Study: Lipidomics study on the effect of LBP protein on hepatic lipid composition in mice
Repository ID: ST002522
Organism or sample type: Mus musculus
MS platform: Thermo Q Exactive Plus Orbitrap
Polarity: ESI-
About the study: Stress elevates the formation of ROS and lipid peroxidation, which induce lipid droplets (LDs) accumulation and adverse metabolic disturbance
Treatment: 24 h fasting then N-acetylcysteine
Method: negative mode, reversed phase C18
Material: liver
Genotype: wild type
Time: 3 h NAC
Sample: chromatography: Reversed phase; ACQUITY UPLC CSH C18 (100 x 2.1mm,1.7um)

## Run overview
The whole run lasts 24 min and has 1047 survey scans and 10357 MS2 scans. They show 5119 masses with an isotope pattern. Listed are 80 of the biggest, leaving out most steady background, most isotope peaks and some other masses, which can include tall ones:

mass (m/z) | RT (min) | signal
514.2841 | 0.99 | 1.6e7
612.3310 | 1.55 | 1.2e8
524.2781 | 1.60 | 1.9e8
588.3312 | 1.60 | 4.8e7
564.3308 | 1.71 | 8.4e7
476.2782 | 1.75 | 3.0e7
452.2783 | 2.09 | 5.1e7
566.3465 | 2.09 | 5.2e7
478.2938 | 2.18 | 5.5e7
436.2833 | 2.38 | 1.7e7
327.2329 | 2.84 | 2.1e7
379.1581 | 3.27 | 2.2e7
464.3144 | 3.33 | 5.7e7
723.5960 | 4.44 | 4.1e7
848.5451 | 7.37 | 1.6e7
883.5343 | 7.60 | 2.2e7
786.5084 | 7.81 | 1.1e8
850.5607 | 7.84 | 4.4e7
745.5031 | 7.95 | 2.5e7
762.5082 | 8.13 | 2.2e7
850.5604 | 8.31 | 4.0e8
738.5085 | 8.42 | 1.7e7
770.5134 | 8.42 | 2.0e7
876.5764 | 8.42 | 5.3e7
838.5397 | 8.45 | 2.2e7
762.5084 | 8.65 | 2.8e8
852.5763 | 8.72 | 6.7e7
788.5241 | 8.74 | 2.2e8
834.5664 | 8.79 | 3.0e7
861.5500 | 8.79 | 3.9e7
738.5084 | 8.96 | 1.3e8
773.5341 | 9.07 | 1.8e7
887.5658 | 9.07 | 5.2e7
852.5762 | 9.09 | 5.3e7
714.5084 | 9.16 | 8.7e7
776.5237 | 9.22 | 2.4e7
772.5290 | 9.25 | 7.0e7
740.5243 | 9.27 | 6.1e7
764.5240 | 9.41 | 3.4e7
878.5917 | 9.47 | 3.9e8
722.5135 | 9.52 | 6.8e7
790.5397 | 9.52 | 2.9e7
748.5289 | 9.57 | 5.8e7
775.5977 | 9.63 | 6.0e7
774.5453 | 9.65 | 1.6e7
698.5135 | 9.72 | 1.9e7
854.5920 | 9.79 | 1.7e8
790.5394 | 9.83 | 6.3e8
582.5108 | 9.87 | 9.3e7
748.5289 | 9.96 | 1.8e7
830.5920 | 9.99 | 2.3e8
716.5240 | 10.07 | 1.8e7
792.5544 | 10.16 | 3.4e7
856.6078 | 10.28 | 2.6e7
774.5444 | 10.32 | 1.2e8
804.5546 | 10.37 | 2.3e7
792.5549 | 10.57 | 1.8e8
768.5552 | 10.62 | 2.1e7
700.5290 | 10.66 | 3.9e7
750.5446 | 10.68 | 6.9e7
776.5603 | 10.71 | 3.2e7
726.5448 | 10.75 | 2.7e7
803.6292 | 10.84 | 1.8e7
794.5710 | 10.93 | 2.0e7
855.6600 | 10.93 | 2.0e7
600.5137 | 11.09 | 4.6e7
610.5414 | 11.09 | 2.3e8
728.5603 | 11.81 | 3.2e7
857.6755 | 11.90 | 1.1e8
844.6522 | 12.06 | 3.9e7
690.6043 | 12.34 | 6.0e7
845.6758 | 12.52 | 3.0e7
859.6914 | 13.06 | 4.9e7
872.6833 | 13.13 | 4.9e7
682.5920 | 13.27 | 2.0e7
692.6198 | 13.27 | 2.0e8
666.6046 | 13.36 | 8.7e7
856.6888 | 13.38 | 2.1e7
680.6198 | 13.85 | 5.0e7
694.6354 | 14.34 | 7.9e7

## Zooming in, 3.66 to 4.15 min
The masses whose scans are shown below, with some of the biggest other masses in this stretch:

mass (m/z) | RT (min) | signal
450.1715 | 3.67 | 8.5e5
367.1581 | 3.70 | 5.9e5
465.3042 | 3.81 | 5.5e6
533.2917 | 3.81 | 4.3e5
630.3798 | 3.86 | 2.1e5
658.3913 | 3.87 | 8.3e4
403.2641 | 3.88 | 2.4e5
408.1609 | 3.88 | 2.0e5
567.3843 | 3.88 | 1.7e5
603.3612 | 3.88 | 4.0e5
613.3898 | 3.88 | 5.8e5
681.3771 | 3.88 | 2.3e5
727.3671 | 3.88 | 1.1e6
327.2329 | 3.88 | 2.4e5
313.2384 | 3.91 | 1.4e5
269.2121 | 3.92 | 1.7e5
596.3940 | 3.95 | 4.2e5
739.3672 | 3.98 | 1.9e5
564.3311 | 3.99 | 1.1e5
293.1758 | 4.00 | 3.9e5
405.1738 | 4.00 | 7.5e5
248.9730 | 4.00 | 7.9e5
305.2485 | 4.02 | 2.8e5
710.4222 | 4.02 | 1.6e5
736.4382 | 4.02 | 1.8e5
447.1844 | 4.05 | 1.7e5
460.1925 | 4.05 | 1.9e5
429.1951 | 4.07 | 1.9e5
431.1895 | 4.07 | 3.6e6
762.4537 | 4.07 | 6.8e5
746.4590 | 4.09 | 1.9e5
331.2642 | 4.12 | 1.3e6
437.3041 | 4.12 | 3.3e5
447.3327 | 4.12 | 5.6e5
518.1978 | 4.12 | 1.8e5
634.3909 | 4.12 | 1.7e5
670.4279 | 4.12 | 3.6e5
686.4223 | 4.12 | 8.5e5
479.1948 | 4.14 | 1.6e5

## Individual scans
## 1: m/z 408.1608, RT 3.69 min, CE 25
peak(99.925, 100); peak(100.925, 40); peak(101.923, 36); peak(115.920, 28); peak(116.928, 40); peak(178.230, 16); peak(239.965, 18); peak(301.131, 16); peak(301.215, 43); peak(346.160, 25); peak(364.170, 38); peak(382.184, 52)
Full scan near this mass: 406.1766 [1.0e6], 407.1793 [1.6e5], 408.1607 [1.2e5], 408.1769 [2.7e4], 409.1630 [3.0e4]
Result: Reads as iron adduct ion (FeC17H35NO4Cl-). (p = 0.56)

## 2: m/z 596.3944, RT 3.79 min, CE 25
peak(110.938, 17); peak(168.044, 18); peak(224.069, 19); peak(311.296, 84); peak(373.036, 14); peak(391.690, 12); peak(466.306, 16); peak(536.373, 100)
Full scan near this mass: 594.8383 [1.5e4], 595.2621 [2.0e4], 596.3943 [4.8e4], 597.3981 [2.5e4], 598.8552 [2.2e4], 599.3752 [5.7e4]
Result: [M+HCOO]- of LPC 20:0, C28H58NO7P (rule-based lipid annotation).
Peak formulas, by exact mass:
  224.069 C7H15NO5P-
  311.296 C20H39O2-
  536.373 C27H55NO7P- loss of C2H4O2

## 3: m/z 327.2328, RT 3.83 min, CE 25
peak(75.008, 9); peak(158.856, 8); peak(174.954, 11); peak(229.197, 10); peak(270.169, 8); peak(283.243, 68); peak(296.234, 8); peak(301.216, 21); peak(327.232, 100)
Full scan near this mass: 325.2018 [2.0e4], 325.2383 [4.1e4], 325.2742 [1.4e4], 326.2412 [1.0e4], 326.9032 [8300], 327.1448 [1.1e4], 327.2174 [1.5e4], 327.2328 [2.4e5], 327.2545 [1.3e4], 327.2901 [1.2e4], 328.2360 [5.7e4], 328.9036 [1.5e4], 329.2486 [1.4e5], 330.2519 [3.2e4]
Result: A weak lead: FA 22:6, C22H32O2, [M-H]-. A better scan would help confirm this. (p = 0.70).
Peak formulas, by exact mass:
  283.243 C21H31- loss of CO2
  301.216 C20H29O2- loss of C2H2
  327.232 C22H31O2- (precursor)

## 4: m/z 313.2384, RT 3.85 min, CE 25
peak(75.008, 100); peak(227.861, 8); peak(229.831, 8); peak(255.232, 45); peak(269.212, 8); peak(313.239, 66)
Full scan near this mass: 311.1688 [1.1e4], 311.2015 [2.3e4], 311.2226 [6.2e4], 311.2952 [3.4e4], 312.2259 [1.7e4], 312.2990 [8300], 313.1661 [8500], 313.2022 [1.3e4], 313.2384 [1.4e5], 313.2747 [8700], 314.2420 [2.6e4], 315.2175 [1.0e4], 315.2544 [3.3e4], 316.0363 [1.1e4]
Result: Tentative composition C18H33O4-.

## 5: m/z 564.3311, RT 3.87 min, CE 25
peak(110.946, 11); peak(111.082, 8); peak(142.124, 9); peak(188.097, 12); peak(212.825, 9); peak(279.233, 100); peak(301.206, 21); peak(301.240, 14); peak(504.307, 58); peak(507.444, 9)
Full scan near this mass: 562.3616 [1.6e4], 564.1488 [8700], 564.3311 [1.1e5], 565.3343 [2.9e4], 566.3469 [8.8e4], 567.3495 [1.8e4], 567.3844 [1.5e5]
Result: Level 3: LPC 18:2 | C26H50NO7P | [M+HCOO]-.
Peak formulas, by exact mass:
  111.082 C7H11O-
  142.124 C8H16NO-
  279.233 C18H31O2-
  301.240 C20H31NO-•

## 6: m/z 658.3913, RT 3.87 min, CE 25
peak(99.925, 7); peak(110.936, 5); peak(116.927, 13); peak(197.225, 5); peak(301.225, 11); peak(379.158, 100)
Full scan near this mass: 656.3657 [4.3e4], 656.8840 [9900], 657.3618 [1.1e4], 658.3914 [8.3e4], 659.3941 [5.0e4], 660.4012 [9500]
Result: Ranked ion formulas (unconfirmed): C44H52NO4-, score 0.31.

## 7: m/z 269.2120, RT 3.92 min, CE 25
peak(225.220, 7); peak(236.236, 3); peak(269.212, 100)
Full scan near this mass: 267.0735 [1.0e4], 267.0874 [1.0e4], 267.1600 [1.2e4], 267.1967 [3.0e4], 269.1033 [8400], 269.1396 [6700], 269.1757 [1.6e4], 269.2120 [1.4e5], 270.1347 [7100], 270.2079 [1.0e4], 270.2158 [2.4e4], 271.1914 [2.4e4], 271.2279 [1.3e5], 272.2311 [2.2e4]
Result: Tentative composition C16H29O3-. A better scan would help confirm this.

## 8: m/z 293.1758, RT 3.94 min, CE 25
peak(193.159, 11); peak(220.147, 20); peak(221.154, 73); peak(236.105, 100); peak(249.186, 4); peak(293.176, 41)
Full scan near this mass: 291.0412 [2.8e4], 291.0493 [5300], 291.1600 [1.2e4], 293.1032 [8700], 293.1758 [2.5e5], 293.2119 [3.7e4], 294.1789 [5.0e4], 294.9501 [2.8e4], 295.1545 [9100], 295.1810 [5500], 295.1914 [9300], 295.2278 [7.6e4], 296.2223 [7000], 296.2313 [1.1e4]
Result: Ion formula C17H25O4-; adduct and structure open. (p = 1.00).
Peak formulas, by exact mass:
  193.159 C13H21O-
  220.147 C14H20O2-•
  221.154 C14H21O2- loss of C3H4O2
  236.105 C13H16O4-•
  249.186 C16H25O2- loss of CO2
  293.176 C17H25O4- (precursor)

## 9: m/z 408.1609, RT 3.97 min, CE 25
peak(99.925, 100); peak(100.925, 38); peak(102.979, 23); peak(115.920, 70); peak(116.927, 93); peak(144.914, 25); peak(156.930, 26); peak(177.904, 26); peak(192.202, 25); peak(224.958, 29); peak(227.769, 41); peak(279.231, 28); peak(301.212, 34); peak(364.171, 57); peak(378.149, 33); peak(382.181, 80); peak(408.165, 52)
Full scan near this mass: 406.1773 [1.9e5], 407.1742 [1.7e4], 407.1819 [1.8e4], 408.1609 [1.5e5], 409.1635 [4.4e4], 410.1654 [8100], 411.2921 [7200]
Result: Reads as iron adduct ion (FeC17H35NO4Cl-). (p = 0.56)

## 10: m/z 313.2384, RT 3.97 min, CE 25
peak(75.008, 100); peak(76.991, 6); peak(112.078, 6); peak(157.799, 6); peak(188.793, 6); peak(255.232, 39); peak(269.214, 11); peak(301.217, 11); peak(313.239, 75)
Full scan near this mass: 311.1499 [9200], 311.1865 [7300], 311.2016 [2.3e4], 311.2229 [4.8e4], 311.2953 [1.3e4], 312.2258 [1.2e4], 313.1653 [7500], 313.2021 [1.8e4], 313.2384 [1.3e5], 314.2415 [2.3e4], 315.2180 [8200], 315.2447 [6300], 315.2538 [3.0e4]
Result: Tentative composition C18H33O4-. A better scan would help confirm this.

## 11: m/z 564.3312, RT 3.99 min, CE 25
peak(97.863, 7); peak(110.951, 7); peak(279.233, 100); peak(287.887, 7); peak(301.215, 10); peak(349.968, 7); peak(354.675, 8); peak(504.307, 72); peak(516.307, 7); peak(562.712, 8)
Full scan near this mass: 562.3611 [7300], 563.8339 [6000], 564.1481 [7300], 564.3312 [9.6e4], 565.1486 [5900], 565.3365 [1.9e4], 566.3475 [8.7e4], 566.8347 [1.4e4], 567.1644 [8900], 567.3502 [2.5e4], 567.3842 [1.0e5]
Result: Fragments are those of a lysophosphatidylcholine. Mass fits LPC 18:2, C26H50NO7P, as [M+HCOO]-.
Peak formulas, by exact mass:
  279.233 C18H31O2-

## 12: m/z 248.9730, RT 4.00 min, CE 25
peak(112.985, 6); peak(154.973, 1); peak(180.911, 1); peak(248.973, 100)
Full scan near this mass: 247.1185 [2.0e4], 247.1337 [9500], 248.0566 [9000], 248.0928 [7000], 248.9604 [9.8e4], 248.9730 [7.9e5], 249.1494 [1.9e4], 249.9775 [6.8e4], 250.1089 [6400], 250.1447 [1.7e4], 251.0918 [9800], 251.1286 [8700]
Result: Reads as inorganic or metal-containing ion. A better scan would help confirm this. (p = 0.78)

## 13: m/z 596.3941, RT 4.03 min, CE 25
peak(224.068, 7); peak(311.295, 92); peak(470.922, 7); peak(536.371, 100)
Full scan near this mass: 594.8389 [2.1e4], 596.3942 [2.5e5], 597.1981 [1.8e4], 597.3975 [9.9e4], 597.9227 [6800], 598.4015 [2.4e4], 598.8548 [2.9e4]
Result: A weak lead: LPC 20:0, C28H58NO7P, [M+HCOO]-. (p = 0.64).
Peak formulas, by exact mass:
  311.295 C20H39O2-
  536.371 C27H55NO7P- loss of C2H4O2

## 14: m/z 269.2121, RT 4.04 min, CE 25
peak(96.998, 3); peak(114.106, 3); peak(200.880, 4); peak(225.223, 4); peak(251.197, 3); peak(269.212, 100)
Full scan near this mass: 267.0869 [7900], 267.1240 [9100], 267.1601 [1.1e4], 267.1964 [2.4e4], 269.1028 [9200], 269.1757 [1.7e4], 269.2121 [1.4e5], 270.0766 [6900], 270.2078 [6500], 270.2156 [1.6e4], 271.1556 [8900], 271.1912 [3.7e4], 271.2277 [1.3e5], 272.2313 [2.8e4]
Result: Tentative composition C16H29O3-.

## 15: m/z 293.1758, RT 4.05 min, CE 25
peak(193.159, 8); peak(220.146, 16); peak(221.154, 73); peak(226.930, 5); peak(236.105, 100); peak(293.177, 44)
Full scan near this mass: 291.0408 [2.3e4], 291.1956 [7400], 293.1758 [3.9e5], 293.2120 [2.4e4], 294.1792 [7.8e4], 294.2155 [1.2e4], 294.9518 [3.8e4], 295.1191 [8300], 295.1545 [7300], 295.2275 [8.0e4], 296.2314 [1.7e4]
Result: Ion formula C17H25O4-; adduct and structure open. (p = 1.00).
Peak formulas, by exact mass:
  193.159 C13H21O-
  220.146 C14H20O2-•
  221.154 C14H21O2- loss of C3H4O2
  236.105 C13H16O4-•
  293.177 C17H25O4- (precursor)

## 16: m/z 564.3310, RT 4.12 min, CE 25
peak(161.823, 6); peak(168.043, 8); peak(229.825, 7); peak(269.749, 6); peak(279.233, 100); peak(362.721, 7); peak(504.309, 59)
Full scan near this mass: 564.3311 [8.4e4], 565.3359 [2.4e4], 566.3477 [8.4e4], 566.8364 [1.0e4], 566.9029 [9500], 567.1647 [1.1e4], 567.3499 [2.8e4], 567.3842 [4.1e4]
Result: lysophosphatidylcholine; LPC 18:2; C26H50NO7P; [M+HCOO]-. Double-bond position and branching are not determined.
Peak formulas, by exact mass:
  168.043 C4H11NO4P-
  279.233 C18H31O2-
  504.309 C25H47NO7P- loss of C2H4O2

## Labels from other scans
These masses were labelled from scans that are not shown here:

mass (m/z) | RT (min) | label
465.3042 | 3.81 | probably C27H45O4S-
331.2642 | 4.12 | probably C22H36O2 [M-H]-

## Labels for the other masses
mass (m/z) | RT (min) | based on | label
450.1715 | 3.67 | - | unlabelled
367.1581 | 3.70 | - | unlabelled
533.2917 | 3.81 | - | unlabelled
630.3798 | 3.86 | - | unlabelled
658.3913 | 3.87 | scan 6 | unlabelled
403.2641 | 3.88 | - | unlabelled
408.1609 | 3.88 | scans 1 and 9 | probably an iron adduct ion
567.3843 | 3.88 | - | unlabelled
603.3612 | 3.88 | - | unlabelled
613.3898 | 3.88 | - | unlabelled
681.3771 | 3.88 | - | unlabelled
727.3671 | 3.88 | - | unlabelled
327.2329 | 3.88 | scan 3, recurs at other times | tentatively FA 22:6, C22H32O2 [M-H]- (perhaps background, or a peak's tail)
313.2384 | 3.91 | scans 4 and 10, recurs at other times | tentatively C18H33O4- (perhaps background, or a peak's tail)
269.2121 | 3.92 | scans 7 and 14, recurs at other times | tentatively C16H29O3- (perhaps background, or a peak's tail)
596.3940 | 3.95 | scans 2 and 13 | LPC 20:0, C28H58NO7P [M+HCOO]-
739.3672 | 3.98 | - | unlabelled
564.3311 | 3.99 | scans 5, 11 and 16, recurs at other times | LPC 18:2, C26H50NO7P [M+HCOO]- (perhaps background, or a peak's tail)
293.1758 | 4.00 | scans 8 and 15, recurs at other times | C17H25O4- (perhaps background, or a peak's tail)
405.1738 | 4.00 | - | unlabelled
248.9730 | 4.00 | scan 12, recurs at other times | probably an inorganic or metal-containing ion (perhaps background, or a peak's tail)
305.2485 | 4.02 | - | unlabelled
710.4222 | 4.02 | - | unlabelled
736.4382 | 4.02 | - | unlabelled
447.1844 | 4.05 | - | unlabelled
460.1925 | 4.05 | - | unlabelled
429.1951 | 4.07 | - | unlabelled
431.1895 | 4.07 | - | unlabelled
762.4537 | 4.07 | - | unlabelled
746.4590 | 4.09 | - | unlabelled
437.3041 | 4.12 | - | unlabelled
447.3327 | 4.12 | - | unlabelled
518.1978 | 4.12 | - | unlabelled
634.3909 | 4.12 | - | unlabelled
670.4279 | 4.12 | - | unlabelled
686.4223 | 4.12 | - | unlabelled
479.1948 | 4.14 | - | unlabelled